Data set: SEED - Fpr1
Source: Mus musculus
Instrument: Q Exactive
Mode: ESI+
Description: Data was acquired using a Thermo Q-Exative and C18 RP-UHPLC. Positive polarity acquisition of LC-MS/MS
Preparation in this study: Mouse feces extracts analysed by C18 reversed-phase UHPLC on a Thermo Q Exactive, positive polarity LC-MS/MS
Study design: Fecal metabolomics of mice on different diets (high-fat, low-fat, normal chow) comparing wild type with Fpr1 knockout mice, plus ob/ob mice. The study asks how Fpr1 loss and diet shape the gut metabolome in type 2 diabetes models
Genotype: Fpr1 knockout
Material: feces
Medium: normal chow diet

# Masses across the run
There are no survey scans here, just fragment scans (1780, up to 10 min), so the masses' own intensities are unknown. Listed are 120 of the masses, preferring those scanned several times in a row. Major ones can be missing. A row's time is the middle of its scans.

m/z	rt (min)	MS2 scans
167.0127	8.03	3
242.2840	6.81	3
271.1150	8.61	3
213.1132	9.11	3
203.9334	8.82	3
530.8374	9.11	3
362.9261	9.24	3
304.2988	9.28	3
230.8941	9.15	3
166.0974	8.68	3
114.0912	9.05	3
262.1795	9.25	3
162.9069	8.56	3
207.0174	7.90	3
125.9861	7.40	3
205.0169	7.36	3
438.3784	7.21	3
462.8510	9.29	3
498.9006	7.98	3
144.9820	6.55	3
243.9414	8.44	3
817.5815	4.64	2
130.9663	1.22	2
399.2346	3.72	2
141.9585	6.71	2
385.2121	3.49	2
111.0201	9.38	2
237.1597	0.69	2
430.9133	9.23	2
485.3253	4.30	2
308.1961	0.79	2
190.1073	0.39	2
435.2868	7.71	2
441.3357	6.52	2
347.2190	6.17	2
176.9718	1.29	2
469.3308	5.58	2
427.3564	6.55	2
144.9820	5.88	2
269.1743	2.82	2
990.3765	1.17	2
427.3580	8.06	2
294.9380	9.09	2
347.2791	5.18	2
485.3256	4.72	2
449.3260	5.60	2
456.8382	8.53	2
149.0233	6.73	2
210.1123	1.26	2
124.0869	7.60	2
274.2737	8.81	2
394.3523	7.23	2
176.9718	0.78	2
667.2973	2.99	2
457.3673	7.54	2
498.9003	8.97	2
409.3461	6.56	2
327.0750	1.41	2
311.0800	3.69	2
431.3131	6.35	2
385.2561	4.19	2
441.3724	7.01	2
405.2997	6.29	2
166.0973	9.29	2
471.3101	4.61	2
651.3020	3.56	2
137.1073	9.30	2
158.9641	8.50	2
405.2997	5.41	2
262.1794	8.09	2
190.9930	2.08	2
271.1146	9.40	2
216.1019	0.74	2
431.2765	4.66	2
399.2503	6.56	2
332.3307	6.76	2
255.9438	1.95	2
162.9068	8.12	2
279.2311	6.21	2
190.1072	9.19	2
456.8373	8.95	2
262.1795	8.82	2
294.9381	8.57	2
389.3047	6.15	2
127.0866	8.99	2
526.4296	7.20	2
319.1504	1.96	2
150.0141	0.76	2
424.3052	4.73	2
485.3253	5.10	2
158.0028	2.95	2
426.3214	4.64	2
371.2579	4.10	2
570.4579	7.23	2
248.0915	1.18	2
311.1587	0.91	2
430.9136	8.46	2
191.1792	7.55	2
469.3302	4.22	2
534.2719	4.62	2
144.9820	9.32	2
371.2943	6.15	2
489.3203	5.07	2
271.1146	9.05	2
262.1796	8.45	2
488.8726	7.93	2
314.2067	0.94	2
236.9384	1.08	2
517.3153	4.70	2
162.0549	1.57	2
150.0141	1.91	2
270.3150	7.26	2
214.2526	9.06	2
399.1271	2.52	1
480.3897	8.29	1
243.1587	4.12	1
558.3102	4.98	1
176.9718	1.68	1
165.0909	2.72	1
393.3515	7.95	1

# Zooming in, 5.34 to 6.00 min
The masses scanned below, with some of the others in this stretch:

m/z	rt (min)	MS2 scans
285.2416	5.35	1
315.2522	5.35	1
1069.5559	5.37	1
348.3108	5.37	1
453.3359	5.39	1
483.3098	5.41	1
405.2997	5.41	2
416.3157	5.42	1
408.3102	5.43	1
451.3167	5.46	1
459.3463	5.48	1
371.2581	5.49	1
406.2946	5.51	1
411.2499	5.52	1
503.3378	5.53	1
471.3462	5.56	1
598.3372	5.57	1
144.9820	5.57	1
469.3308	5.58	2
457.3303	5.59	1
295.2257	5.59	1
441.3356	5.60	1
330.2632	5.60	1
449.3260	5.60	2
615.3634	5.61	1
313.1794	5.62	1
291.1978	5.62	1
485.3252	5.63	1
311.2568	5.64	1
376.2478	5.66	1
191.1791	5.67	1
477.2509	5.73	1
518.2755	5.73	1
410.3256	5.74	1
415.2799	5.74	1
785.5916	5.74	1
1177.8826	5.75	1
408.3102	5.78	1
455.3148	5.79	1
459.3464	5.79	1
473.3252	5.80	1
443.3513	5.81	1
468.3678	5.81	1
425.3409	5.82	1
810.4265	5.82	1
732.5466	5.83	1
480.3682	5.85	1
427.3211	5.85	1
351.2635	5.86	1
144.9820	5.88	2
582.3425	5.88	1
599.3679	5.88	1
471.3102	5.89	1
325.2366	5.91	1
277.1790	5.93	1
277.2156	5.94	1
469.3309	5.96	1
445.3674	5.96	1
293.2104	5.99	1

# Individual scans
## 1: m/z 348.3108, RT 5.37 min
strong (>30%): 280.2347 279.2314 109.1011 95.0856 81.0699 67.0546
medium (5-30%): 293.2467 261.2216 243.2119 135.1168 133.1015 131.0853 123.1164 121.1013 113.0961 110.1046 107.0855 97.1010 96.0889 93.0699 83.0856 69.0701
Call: Ion formula probably C19H42NO4+. Confidence 0.59.
Peaks: m/z 67.0546 C5H7+; m/z 69.0701 C5H9+; m/z 81.0699 C6H9+; m/z 83.0856 C6H11+; m/z 93.0699 C7H9+; m/z 95.0856 C7H11+; m/z 97.1010 C7H13+; m/z 107.0855 C8H11+; m/z 109.1011 C8H13+; m/z 113.0961 C7H13O+; m/z 121.1013 C9H13+; m/z 123.1164 C9H15+; m/z 131.0853 C10H11+; m/z 133.1015 C10H13+; m/z 135.1168 C10H15+

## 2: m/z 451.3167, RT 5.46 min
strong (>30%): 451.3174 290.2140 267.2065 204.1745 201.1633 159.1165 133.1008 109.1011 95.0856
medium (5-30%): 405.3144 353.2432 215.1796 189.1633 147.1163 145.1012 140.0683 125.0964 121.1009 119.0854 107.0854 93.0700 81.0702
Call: The ion is best explained as C25H43N2O5+.
Peaks: m/z 81.0702 C6H9+; m/z 93.0700 C7H9+; m/z 95.0856 C7H11+; m/z 107.0854 C8H11+; m/z 109.1011 C8H13+; m/z 119.0854 C9H11+; m/z 121.1009 C9H13+; m/z 125.0964 C8H13O+; m/z 133.1008 C10H13+; m/z 145.1012 C11H13+; m/z 147.1163 C11H15+; m/z 159.1165 C12H15+; m/z 189.1633 C14H21+; m/z 201.1633 C15H21+; m/z 204.1745 C14H22N+; m/z 215.1796 C16H23+; m/z 267.2065 C15H27N2O2+ (C10H16O3 lost); m/z 353.2432 C19H33N2O4+ (C6H10O lost); m/z 451.3174 C25H43N2O5+ (precursor)

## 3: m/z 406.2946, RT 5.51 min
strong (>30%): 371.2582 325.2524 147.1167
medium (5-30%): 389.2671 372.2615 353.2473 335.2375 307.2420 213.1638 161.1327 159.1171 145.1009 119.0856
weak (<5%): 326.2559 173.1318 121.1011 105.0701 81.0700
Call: Composition C24H40NO4+; not identified further. Confidence 1.00. Likely class: Steroids and steroid derivatives.
Peaks: m/z 119.0856 C9H11+; m/z 145.1009 C11H13+; m/z 147.1167 C11H15+; m/z 159.1171 C12H15+; m/z 161.1327 C12H17+; m/z 213.1638 C16H21+ (C8H19NO4 lost); m/z 307.2420 C23H31+; m/z 325.2524 C23H33O+; m/z 335.2375 C24H31O+; m/z 353.2473 C24H33O2+ (2 H2O + NH3 lost); m/z 371.2582 C24H35O3+ (H2O + NH3 lost); m/z 389.2671 C24H37O4+ (NH3 lost)

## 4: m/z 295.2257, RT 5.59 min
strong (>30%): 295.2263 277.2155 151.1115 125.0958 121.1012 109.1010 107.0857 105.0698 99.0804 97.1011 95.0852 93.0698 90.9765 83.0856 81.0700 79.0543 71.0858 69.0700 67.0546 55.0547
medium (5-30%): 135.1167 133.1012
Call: Composition C18H31O3+; not identified further. Confidence 1.00.
Peaks: m/z 55.0547 C4H7+; m/z 67.0546 C5H7+; m/z 69.0700 C5H9+; m/z 71.0858 C5H11+; m/z 79.0543 C6H7+; m/z 81.0700 C6H9+; m/z 83.0856 C6H11+; m/z 93.0698 C7H9+; m/z 95.0852 C7H11+; m/z 97.1011 C7H13+ (C11H18O3 lost); m/z 99.0804 C6H11O+ (C12H20O2 lost); m/z 105.0698 C8H9+ (C10H22O3 lost); m/z 107.0857 C8H11+ (C10H20O3 lost); m/z 109.1010 C8H13+ (C10H18O3 lost); m/z 121.1012 C9H13+ (C9H18O3 lost); m/z 125.0958 C8H13O+ (C10H18O2 lost); m/z 133.1012 C10H13+ (C8H18O3 lost); m/z 135.1167 C10H15+ (C8H16O3 lost); m/z 151.1115 C10H15O+ (C8H16O2 lost); m/z 277.2155 C18H29O2+ (H2O lost); m/z 295.2263 C18H31O3+ (precursor)

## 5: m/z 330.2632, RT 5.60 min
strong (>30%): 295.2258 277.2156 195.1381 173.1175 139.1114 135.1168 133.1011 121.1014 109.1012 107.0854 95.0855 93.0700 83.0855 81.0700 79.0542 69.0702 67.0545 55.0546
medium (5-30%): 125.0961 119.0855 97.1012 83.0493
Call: C18H36NO4+; most likely C18H32O4 as [M+NH4]+. No structure assigned. Confidence 0.98.
Peaks: m/z 55.0546 C4H7+; m/z 67.0545 C5H7+; m/z 69.0702 C5H9+; m/z 79.0542 C6H7+; m/z 81.0700 C6H9+; m/z 83.0493 C5H7O+; m/z 83.0855 C6H11+; m/z 93.0700 C7H9+; m/z 95.0855 C7H11+; m/z 97.1012 C7H13+; m/z 107.0854 C8H11+; m/z 109.1012 C8H13+; m/z 119.0855 C9H11+; m/z 121.1014 C9H13+; m/z 125.0961 C8H13O+; m/z 133.1011 C10H13+; m/z 135.1168 C10H15+; m/z 139.1114 C9H15O+ (C9H21NO3 lost); m/z 173.1175 C9H17O3+ (C9H19NO lost); m/z 277.2156 C18H29O2+ (2 H2O + NH3 lost); m/z 295.2258 C18H31O3+ (H2O + NH3 lost)

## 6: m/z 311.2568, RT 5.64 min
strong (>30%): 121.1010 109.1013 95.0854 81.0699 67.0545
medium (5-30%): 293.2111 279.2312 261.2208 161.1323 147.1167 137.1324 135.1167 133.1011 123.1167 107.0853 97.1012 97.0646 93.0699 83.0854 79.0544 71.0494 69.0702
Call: Composition C19H35O3+; not identified further. Confidence 1.00. Likely class: Fatty Acyls.
Peaks: m/z 67.0545 C5H7+; m/z 69.0702 C5H9+; m/z 71.0494 C4H7O+; m/z 79.0544 C6H7+; m/z 81.0699 C6H9+; m/z 83.0854 C6H11+; m/z 93.0699 C7H9+; m/z 95.0854 C7H11+; m/z 97.0646 C6H9O+; m/z 97.1012 C7H13+; m/z 107.0853 C8H11+; m/z 109.1013 C8H13+; m/z 121.1010 C9H13+ (C10H22O3 lost); m/z 123.1167 C9H15+ (C10H20O3 lost); m/z 133.1011 C10H13+; m/z 135.1167 C10H15+ (C9H20O3 lost); m/z 137.1324 C10H17+ (C9H18O3 lost); m/z 147.1167 C11H15+; m/z 161.1323 C12H17+; m/z 261.2208 C18H29O+; m/z 279.2312 C18H31O2+ (CH4O lost)

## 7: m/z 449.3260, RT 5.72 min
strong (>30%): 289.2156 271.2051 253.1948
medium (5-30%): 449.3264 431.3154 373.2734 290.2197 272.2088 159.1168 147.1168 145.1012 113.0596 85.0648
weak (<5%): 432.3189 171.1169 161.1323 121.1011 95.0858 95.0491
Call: Composition C27H45O5+; not identified further. Confidence 1.00. Likely class: Steroids and steroid derivatives.
Peaks: m/z 85.0648 C5H9O+; m/z 113.0596 C6H9O2+; m/z 145.1012 C11H13+; m/z 147.1168 C11H15+; m/z 159.1168 C12H15+; m/z 271.2051 C19H27O+ (C8H18O4 lost); m/z 289.2156 C19H29O2+ (C8H16O3 lost); m/z 373.2734 C24H37O3+ (C3H8O2 lost); m/z 431.3154 C27H43O4+ (H2O lost); m/z 449.3264 C27H45O5+ (precursor)

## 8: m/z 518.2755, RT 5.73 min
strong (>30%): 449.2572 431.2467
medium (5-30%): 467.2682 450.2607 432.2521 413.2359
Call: Tentative formulas, best first: C23H45NNaO8S+, score 0.09. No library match.

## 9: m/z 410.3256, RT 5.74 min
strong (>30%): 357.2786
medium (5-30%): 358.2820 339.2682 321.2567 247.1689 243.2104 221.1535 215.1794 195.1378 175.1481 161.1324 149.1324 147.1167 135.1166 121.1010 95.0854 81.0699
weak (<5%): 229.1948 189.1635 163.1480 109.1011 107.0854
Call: [M+NH4]+ of C24H40O4: ChenoDeoxyCholic acid, CC(CCC(=O)O)C1CCC2C3C(O)CC4CC(O)CCC4(C)C3CCC12C, or an isomer much like it. Confidence 0.91. Likely class: Steroids and steroid derivatives.
Peaks: m/z 81.0699 C6H9+; m/z 95.0854 C7H11+; m/z 107.0854 C8H11+; m/z 109.1011 C8H13+; m/z 121.1010 C9H13+; m/z 135.1166 C10H15+; m/z 147.1167 C11H15+; m/z 149.1324 C11H17+; m/z 161.1324 C12H17+; m/z 163.1480 C12H19+; m/z 175.1481 C13H19+; m/z 189.1635 C14H21+; m/z 195.1378 C12H19O2+; m/z 215.1794 C16H23+; m/z 221.1535 C14H21O2+ (C10H23NO2 lost); m/z 321.2567 C24H33+; m/z 339.2682 C24H35O+; m/z 357.2786 C24H37O2+ (2 H2O + NH3 lost)

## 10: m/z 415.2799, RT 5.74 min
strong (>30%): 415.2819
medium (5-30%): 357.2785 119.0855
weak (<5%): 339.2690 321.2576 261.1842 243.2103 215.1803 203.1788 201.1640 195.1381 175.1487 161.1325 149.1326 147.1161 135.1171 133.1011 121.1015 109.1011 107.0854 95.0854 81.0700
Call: Elutes with scan 9, and the two masses fit one molecule, C24H40O4, as [M+NH4]+ there and [M+Na]+ here. Likely ChenoDeoxyCholic acid, CC(CCC(=O)O)C1CCC2C3C(O)CC4CC(O)CCC4(C)C3CCC12C or a close isomer (C24H40O4, [M+Na]+). Confidence 0.83. Likely class: Steroids and steroid derivatives.
Peaks: m/z 81.0700 C6H9+; m/z 95.0854 C7H11+; m/z 107.0854 C8H11+; m/z 109.1011 C8H13+; m/z 119.0855 C9H11+; m/z 121.1015 C9H13+; m/z 133.1011 C10H13+; m/z 135.1171 C10H15+; m/z 147.1161 C11H15+; m/z 149.1326 C11H17+; m/z 161.1325 C12H17+; m/z 175.1487 C13H19+; m/z 195.1381 C12H19O2+; m/z 201.1640 C15H21+; m/z 203.1788 C15H23+; m/z 215.1803 C16H23+; m/z 243.2103 C18H27+ (C6H13NaO4 lost); m/z 261.1842 C17H25O2+ (C7H15NaO2 lost); m/z 321.2576 C24H33+; m/z 339.2690 C24H35O+; m/z 357.2785 C24H37O2+; m/z 415.2819 C24H40NaO4+ (precursor)

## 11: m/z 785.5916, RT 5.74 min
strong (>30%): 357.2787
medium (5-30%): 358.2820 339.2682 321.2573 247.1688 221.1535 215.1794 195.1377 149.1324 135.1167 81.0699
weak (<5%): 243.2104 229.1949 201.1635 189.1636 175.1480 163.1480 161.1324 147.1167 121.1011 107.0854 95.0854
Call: Elutes with scan 9, and together they fit one molecule, C24H40O4, as [M+NH4]+ there and [2M+H]+ here. So this ion is probably C48H81O8+.
Peaks: m/z 81.0699 C6H9+; m/z 95.0854 C7H11+; m/z 121.1011 C9H13+; m/z 135.1167 C10H15+; m/z 147.1167 C11H15+; m/z 149.1324 C11H17+; m/z 161.1324 C12H17+; m/z 175.1480 C13H19+; m/z 189.1636 C14H21+; m/z 195.1377 C12H19O2+; m/z 215.1794 C16H23+; m/z 221.1535 C14H21O2+; m/z 243.2104 C18H27+; m/z 247.1688 C16H23O2+; m/z 321.2573 C24H33+; m/z 339.2682 C24H35O+; m/z 357.2787 C24H37O2+

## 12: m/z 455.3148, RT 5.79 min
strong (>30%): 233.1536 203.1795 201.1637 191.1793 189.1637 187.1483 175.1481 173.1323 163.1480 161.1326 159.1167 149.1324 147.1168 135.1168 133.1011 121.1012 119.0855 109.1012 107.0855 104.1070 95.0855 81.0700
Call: Composition C29H43O4+; not identified further. Confidence 1.00.
Peaks: m/z 81.0700 C6H9+; m/z 95.0855 C7H11+; m/z 107.0855 C8H11+; m/z 109.1012 C8H13+; m/z 119.0855 C9H11+; m/z 121.1012 C9H13+; m/z 133.1011 C10H13+; m/z 135.1168 C10H15+; m/z 147.1168 C11H15+; m/z 149.1324 C11H17+; m/z 159.1167 C12H15+; m/z 161.1326 C12H17+; m/z 163.1480 C12H19+; m/z 173.1323 C13H17+; m/z 175.1481 C13H19+; m/z 187.1483 C14H19+; m/z 189.1637 C14H21+; m/z 191.1793 C14H23+; m/z 201.1637 C15H21+; m/z 203.1795 C15H23+; m/z 233.1536 C15H21O2+

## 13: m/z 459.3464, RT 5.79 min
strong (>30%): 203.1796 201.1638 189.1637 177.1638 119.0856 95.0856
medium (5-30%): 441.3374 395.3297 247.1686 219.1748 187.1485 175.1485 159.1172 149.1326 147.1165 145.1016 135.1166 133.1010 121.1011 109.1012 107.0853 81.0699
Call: C29H47O4+; most likely C29H46O4 as [M+H]+. No structure assigned. Confidence 0.95. Likely class: Prenol lipids.
Peaks: m/z 81.0699 C6H9+; m/z 95.0856 C7H11+; m/z 107.0853 C8H11+; m/z 109.1012 C8H13+; m/z 119.0856 C9H11+; m/z 121.1011 C9H13+; m/z 133.1010 C10H13+; m/z 135.1166 C10H15+; m/z 145.1016 C11H13+; m/z 147.1165 C11H15+; m/z 149.1326 C11H17+; m/z 159.1172 C12H15+; m/z 175.1485 C13H19+; m/z 177.1638 C13H21+; m/z 187.1485 C14H19+; m/z 189.1637 C14H21+; m/z 201.1638 C15H21+; m/z 203.1796 C15H23+; m/z 219.1748 C15H23O+; m/z 247.1686 C16H23O2+; m/z 395.3297 C28H43O+ (CH2O2 + H2O lost); m/z 441.3374 C29H45O3+ (H2O lost)

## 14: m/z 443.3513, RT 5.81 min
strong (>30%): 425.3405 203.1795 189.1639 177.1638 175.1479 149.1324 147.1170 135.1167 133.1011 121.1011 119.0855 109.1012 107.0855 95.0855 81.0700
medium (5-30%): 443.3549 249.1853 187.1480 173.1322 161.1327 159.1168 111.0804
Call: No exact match. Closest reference: Soyaspongenol C, CC1(C)C=CC2(C)CCC3(C)C(=CCC4C5(C)CCC(O)C(C)(CO)C5CCC43C)C2C1 ([M+H]+ 441.3727), shifted by +1.9793 (+O -CH2). 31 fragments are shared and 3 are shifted. Likely C29H46O3, observed as [M+H]+. The scaffold is a hypothesis.
Peaks: m/z 81.0700 C6H9+; m/z 95.0855 C7H11+; m/z 107.0855 C8H11+; m/z 109.1012 C8H13+; m/z 111.0804 C7H11O+; m/z 119.0855 C9H11+; m/z 121.1011 C9H13+; m/z 133.1011 C10H13+; m/z 135.1167 C10H15+; m/z 147.1170 C11H15+; m/z 149.1324 C11H17+; m/z 159.1168 C12H15+; m/z 161.1327 C12H17+; m/z 173.1322 C13H17+; m/z 175.1479 C13H19+; m/z 177.1638 C13H21+; m/z 187.1480 C14H19+; m/z 189.1639 C14H21+; m/z 203.1795 C15H23+; m/z 249.1853 C16H25O2+ (C13H22O lost); m/z 425.3405 C29H45O2+ (H2O lost); m/z 443.3549 C29H47O3+ (precursor)

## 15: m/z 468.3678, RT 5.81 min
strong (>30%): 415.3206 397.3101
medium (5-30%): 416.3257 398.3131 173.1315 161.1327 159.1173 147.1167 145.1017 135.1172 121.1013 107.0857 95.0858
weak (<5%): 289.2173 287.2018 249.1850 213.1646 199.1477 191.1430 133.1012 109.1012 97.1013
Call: trihydroxycholestanoic acid, C27H46O5, [M+NH4]+, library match (level 2). SMILES CC(CCCC(C)C1CCC2C3C(O)CC4CC(O)CCC4(C)C3CC(O)C12C)C(=O)O. (Lipids and lipid-like molecules > Steroids and steroid derivatives).
Peaks: m/z 95.0858 C7H11+; m/z 97.1013 C7H13+; m/z 107.0857 C8H11+; m/z 109.1012 C8H13+; m/z 121.1013 C9H13+; m/z 133.1012 C10H13+; m/z 135.1172 C10H15+; m/z 145.1017 C11H13+; m/z 147.1167 C11H15+; m/z 159.1173 C12H15+; m/z 161.1327 C12H17+; m/z 173.1315 C13H17+; m/z 199.1477 C15H19+; m/z 213.1646 C16H21+; m/z 397.3101 C27H41O2+; m/z 415.3206 C27H43O3+ (2 H2O + NH3 lost)

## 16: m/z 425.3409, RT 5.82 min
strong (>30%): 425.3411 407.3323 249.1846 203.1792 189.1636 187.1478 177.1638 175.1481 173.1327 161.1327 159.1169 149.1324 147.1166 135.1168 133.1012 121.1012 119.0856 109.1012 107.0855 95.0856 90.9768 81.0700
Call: Elutes with scan 14, and the two masses fit one molecule, C29H46O3, as [M+H]+ there and [M+H-H2O]+ here. So this ion is probably C29H45O2+.
Peaks: m/z 81.0700 C6H9+; m/z 95.0856 C7H11+; m/z 107.0855 C8H11+; m/z 109.1012 C8H13+; m/z 119.0856 C9H11+; m/z 121.1012 C9H13+; m/z 133.1012 C10H13+; m/z 135.1168 C10H15+; m/z 147.1166 C11H15+; m/z 149.1324 C11H17+; m/z 159.1169 C12H15+; m/z 161.1327 C12H17+; m/z 173.1327 C13H17+; m/z 175.1481 C13H19+; m/z 177.1638 C13H21+; m/z 187.1478 C14H19+; m/z 189.1636 C14H21+; m/z 203.1792 C15H23+; m/z 249.1846 C16H25O2+ (C13H20 lost); m/z 407.3323 C29H43O+ (H2O lost); m/z 425.3411 C29H45O2+ (precursor)

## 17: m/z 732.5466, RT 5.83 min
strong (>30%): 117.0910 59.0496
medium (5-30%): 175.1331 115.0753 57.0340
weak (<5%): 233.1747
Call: [M+NH4]+ of C36H74O13: PPG (12), CC(O)COC(C)COC(C)COC(C)COC(C)COC(C)COC(C)COC(C)COC(C)COC(C)COC(C)COC(C)CO. Confidence 0.95. Likely class: Organooxygen compounds.
Ranked candidates for C36H74O13 [M+NH4]+: PPG (12), CC(O)COC(C)COC(C)COC(C)COC(C)COC(C)COC(C)COC(C)COC(C)COC(C)COC(C)COC(C)CO (0.95); none of these (0.05)
Peaks: m/z 57.0340 C3H5O+; m/z 59.0496 C3H7O+; m/z 115.0753 C6H11O2+; m/z 117.0910 C6H13O2+; m/z 175.1331 C9H19O3+; m/z 233.1747 C12H25O4+

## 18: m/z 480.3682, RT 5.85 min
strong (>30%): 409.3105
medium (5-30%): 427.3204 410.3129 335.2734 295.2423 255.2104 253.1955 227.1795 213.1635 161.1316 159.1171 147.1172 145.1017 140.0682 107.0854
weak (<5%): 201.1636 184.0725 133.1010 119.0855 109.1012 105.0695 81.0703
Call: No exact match. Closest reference: trihydroxycholestanoic acid, CC(CCCC(C)C1CCC2C3C(O)CC4CC(O)CCC4(C)C3CC(O)C12C)C(=O)O ([M+NH4]+ 468.3684), shifted by +12.0000 (+C). 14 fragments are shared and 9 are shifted. That gives C28H46O5 ([M+NH4]+). Treat the relationship as a lead only.
Peaks: m/z 81.0703 C6H9+; m/z 105.0695 C8H9+; m/z 107.0854 C8H11+; m/z 109.1012 C8H13+; m/z 119.0855 C9H11+; m/z 133.1010 C10H13+; m/z 145.1017 C11H13+; m/z 147.1172 C11H15+; m/z 159.1171 C12H15+; m/z 161.1316 C12H17+; m/z 201.1636 C15H21+; m/z 213.1635 C16H21+; m/z 227.1795 C17H23+; m/z 253.1955 C19H25+; m/z 255.2104 C19H27+; m/z 409.3105 C28H41O2+; m/z 427.3204 C28H43O3+ (2 H2O + NH3 lost)

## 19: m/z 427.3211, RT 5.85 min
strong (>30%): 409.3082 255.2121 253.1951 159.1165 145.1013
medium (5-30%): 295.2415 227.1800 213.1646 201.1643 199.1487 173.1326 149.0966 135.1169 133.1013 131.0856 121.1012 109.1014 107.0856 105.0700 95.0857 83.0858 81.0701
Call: Elutes with scan 18, and the two masses fit one molecule, C28H46O5, as [M+NH4]+ there and [M+H-2H2O]+ here. That would make the ion C28H43O3+.
Peaks: m/z 81.0701 C6H9+; m/z 83.0858 C6H11+; m/z 95.0857 C7H11+; m/z 105.0700 C8H9+; m/z 107.0856 C8H11+; m/z 109.1014 C8H13+; m/z 121.1012 C9H13+; m/z 131.0856 C10H11+; m/z 133.1013 C10H13+; m/z 135.1169 C10H15+; m/z 145.1013 C11H13+; m/z 149.0966 C10H13O+; m/z 159.1165 C12H15+; m/z 173.1326 C13H17+; m/z 199.1487 C15H19+; m/z 201.1643 C15H21+; m/z 213.1646 C16H21+; m/z 227.1800 C17H23+; m/z 253.1951 C19H25+ (C9H18O3 lost); m/z 295.2415 C22H31+ (C6H12O3 lost); m/z 409.3082 C28H41O2+ (H2O lost)

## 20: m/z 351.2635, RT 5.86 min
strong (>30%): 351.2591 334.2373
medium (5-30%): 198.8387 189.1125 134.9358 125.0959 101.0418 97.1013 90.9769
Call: Losses from the precursor: NH3 to 334.2373. By mass alone: 125.0959 C8H13O+, 97.1013 C7H13+. No confident formula. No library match.

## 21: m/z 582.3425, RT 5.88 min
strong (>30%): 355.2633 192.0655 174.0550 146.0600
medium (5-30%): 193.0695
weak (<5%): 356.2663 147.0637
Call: C34H48NO7+; most likely C34H47NO7 as [M+H]+. No structure assigned. Confidence 0.96. Likely class: Steroids and steroid derivatives.
Ranked candidates for C34H47NO7 [M+H]+: CC(CCC(=O)O)C1CCC2C3C(O)CC4CC(OC(=O)CC5C(=O)Nc6ccccc65)CCC4(C)C3CC(O)C12C (in silico) (0.17); none of these (0.83)
Peaks: m/z 146.0600 C9H8NO+; m/z 174.0550 C10H8NO2+; m/z 192.0655 C10H10NO3+; m/z 355.2633 C24H35O2+

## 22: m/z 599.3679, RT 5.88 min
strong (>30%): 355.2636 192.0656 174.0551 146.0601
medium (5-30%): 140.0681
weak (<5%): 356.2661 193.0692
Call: Comes out with scan 21, and together they fit one molecule, C34H47NO7, as [M+H]+ there and [M+NH4]+ here. So this ion is probably C34H51N2O7+.
Ranked candidates for C34H47NO7 [M+NH4]+: CC(CCC(=O)O)C1CCC2C3C(O)CC4CC(OC(=O)CC5C(=O)Nc6ccccc65)CCC4(C)C3CC(O)C12C (in silico) (0.15); none of these (0.85)
Peaks: m/z 146.0601 C9H8NO+; m/z 174.0551 C10H8NO2+; m/z 192.0656 C10H10NO3+; m/z 355.2636 C24H35O2+

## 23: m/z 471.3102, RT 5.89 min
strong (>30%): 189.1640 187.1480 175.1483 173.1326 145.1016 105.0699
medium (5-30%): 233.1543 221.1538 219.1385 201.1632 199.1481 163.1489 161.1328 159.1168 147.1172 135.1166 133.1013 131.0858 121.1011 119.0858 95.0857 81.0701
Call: Composition C29H43O5+; not identified further. Confidence 1.00.
Peaks: m/z 81.0701 C6H9+; m/z 95.0857 C7H11+; m/z 105.0699 C8H9+; m/z 119.0858 C9H11+; m/z 121.1011 C9H13+; m/z 131.0858 C10H11+; m/z 133.1013 C10H13+; m/z 135.1166 C10H15+; m/z 145.1016 C11H13+; m/z 147.1172 C11H15+; m/z 159.1168 C12H15+; m/z 161.1328 C12H17+; m/z 163.1489 C12H19+; m/z 173.1326 C13H17+; m/z 175.1483 C13H19+; m/z 187.1480 C14H19+; m/z 189.1640 C14H21+; m/z 199.1481 C15H19+; m/z 201.1632 C15H21+; m/z 219.1385 C14H19O2+; m/z 221.1538 C14H21O2+; m/z 233.1543 C15H21O2+

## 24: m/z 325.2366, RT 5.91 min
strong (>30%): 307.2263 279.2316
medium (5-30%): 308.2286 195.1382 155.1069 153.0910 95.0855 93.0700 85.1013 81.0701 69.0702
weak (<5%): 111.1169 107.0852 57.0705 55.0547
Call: C19H33O4+; most likely C19H32O4 as [M+H]+. No structure assigned. Confidence 0.97.
Peaks: m/z 55.0547 C4H7+; m/z 57.0705 C4H9+; m/z 69.0702 C5H9+; m/z 81.0701 C6H9+; m/z 85.1013 C6H13+; m/z 93.0700 C7H9+; m/z 95.0855 C7H11+; m/z 107.0852 C8H11+; m/z 111.1169 C8H15+; m/z 153.0910 C9H13O2+ (C10H20O2 lost); m/z 155.1069 C9H15O2+ (C10H18O2 lost); m/z 195.1382 C12H19O2+ (C7H14O2 lost); m/z 279.2316 C18H31O2+ (CH2O2 lost); m/z 307.2263 C19H31O3+ (H2O lost)

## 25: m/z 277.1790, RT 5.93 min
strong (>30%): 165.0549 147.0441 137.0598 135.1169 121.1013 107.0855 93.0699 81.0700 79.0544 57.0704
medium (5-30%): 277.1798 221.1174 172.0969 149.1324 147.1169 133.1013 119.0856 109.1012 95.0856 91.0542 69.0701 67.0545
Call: Composition C17H25O3+; not identified further. Confidence 1.00.
Peaks: m/z 57.0704 C4H9+; m/z 67.0545 C5H7+; m/z 69.0701 C5H9+; m/z 79.0544 C6H7+ (C11H18O3 lost); m/z 81.0700 C6H9+ (C11H16O3 lost); m/z 91.0542 C7H7+ (C10H18O3 lost); m/z 93.0699 C7H9+ (C10H16O3 lost); m/z 95.0856 C7H11+ (C10H14O3 lost); m/z 107.0855 C8H11+ (C9H14O3 lost); m/z 109.1012 C8H13+ (C9H12O3 lost); m/z 119.0856 C9H11+ (C8H14O3 lost); m/z 121.1013 C9H13+ (C8H12O3 lost); m/z 133.1013 C10H13+ (C7H12O3 lost); m/z 135.1169 C10H15+ (C7H10O3 lost); m/z 137.0598 C8H9O2+ (C9H16O lost); m/z 147.0441 C9H7O2+ (C8H18O lost); m/z 147.1169 C11H15+ (C6H10O3 lost); m/z 149.1324 C11H17+ (C6H8O3 lost); m/z 165.0549 C9H9O3+ (C8H16 lost); m/z 221.1174 C13H17O3+ (C4H8 lost); m/z 277.1798 C17H25O3+ (precursor)

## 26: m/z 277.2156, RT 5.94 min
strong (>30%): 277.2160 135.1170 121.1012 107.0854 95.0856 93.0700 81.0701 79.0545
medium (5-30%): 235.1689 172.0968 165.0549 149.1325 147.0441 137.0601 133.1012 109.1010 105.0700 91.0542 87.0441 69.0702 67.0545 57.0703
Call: Composition C18H29O2+; not identified further. Confidence 1.00. Likely class: Fatty Acyls.
Peaks: m/z 57.0703 C4H9+; m/z 67.0545 C5H7+; m/z 69.0702 C5H9+; m/z 79.0545 C6H7+ (C12H22O2 lost); m/z 81.0701 C6H9+ (C12H20O2 lost); m/z 87.0441 C4H7O2+ (C14H22 lost); m/z 91.0542 C7H7+ (C11H22O2 lost); m/z 93.0700 C7H9+ (C11H20O2 lost); m/z 95.0856 C7H11+ (C11H18O2 lost); m/z 105.0700 C8H9+ (C10H20O2 lost); m/z 107.0854 C8H11+ (C10H18O2 lost); m/z 109.1010 C8H13+ (C10H16O2 lost); m/z 121.1012 C9H13+ (C9H16O2 lost); m/z 133.1012 C10H13+ (C8H16O2 lost); m/z 135.1170 C10H15+ (C8H14O2 lost); m/z 137.0601 C8H9O2+ (C10H20 lost); m/z 149.1325 C11H17+ (C7H12O2 lost); m/z 235.1689 C15H23O2+ (C3H6 lost); m/z 277.2160 C18H29O2+ (precursor)

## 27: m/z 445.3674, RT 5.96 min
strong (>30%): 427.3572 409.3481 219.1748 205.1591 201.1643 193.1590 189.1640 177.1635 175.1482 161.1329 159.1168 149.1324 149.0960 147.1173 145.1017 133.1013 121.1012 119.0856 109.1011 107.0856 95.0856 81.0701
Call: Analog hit: Allobetulin | CC1(C)CCC23CCC4(C)C(CCC5C6(C)CCC(O)C(C)(C)C6CCC54C)C2C1OC3 | [M+H]+ | delta +1.9793 | +O -CH2. 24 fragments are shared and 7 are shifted. Formula C29H48O3, [M+H]+. The scaffold is a hypothesis.
Peaks: m/z 81.0701 C6H9+; m/z 95.0856 C7H11+; m/z 107.0856 C8H11+; m/z 109.1011 C8H13+; m/z 119.0856 C9H11+; m/z 121.1012 C9H13+; m/z 133.1013 C10H13+; m/z 145.1017 C11H13+; m/z 147.1173 C11H15+; m/z 149.0960 C10H13O+; m/z 149.1324 C11H17+; m/z 159.1168 C12H15+; m/z 161.1329 C12H17+; m/z 175.1482 C13H19+; m/z 177.1635 C13H21+; m/z 189.1640 C14H21+; m/z 193.1590 C13H21O+; m/z 201.1643 C15H21+; m/z 205.1591 C14H21O+; m/z 219.1748 C15H23O+; m/z 409.3481 C29H45O+ (2 H2O lost); m/z 427.3572 C29H47O2+ (H2O lost)

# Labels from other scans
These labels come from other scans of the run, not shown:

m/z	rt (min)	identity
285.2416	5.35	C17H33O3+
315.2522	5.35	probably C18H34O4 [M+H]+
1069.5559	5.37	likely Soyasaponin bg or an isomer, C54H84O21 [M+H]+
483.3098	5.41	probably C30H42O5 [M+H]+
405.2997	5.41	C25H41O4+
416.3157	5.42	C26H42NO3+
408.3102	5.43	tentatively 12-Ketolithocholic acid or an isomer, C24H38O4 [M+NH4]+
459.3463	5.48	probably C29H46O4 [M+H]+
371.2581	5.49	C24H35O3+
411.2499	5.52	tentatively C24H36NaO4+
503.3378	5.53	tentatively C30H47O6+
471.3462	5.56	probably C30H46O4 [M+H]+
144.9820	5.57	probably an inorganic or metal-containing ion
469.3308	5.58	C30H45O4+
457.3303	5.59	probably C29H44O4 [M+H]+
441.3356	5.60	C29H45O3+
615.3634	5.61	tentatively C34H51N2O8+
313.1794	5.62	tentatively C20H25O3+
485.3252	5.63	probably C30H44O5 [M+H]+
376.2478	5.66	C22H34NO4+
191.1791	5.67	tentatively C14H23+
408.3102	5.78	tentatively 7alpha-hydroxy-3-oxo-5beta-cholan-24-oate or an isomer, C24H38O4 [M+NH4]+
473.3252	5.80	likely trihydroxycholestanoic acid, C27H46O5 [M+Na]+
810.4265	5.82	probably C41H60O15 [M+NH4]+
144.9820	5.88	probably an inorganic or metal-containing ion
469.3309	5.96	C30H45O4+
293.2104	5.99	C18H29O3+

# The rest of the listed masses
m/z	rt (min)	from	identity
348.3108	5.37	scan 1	tentatively C19H42NO4+
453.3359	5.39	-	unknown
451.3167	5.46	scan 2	C25H43N2O5+
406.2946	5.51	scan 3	C24H40NO4+
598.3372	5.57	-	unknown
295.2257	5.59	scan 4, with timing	probably [M+H-H2O]+ of the molecule that gives 330.2632 (C18H32O4)
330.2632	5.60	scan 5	probably C18H32O4 [M+NH4]+
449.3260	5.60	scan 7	C27H45O5+
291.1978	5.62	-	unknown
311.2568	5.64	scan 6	C19H35O3+
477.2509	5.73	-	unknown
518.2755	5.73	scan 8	unknown
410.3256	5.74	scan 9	ChenoDeoxyCholic acid or an isomer, C24H40O4 [M+NH4]+
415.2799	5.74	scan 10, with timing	probably [M+Na]+ of the molecule that gives 410.3256 (ChenoDeoxyCholic acid or an isomer)
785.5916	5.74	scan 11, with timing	probably [2M+H]+ of the molecule that gives 410.3256 (ChenoDeoxyCholic acid or an isomer)
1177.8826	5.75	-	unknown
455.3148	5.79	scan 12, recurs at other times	C29H43O4+ (perhaps background, or a peak's tail)
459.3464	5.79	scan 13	probably C29H46O4 [M+H]+
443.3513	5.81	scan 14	probably C29H46O3 [M+H]+
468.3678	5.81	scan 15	putatively trihydroxycholestanoic acid, C27H46O5 [M+NH4]+
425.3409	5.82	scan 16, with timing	probably [M+H-H2O]+ of the molecule that gives 443.3513 (C29H46O3)
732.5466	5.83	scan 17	PPG (12), C36H74O13 [M+NH4]+, usually a lab contaminant
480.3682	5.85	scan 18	probably C28H46O5 [M+NH4]+
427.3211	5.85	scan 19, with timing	probably [M+H-2H2O]+ of the molecule that gives 480.3682 (C28H46O5)
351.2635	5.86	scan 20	unknown
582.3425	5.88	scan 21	probably C34H47NO7 [M+H]+
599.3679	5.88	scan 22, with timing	probably [M+NH4]+ of the molecule that gives 582.3425 (C34H47NO7)
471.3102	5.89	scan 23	C29H43O5+
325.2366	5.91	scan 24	probably C19H32O4 [M+H]+
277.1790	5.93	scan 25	C17H25O3+
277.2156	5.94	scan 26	C18H29O2+
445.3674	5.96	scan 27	probably C29H48O3 [M+H]+

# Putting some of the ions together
- At 5.60 min, 2 masses probably come from one molecule, C18H32O4: 330.2632 [M+NH4]+ and 295.2257 [M+H-H2O]+.
- At 5.74 min, 3 masses probably come from one molecule, ChenoDeoxyCholic acid or an isomer (C24H40O4): 410.3256 [M+NH4]+, 415.2799 [M+Na]+ and 785.5916 [2M+H]+.
- At 5.81 min, 2 masses probably come from one molecule, C29H46O3: 443.3513 [M+H]+ and 425.3409 [M+H-H2O]+.
- At 5.85 min, 2 masses probably come from one molecule, C28H46O5: 480.3682 [M+NH4]+ and 427.3211 [M+H-2H2O]+.
- At 5.88 min, 2 masses probably come from one molecule, C34H47NO7: 582.3425 [M+H]+ and 599.3679 [M+NH4]+.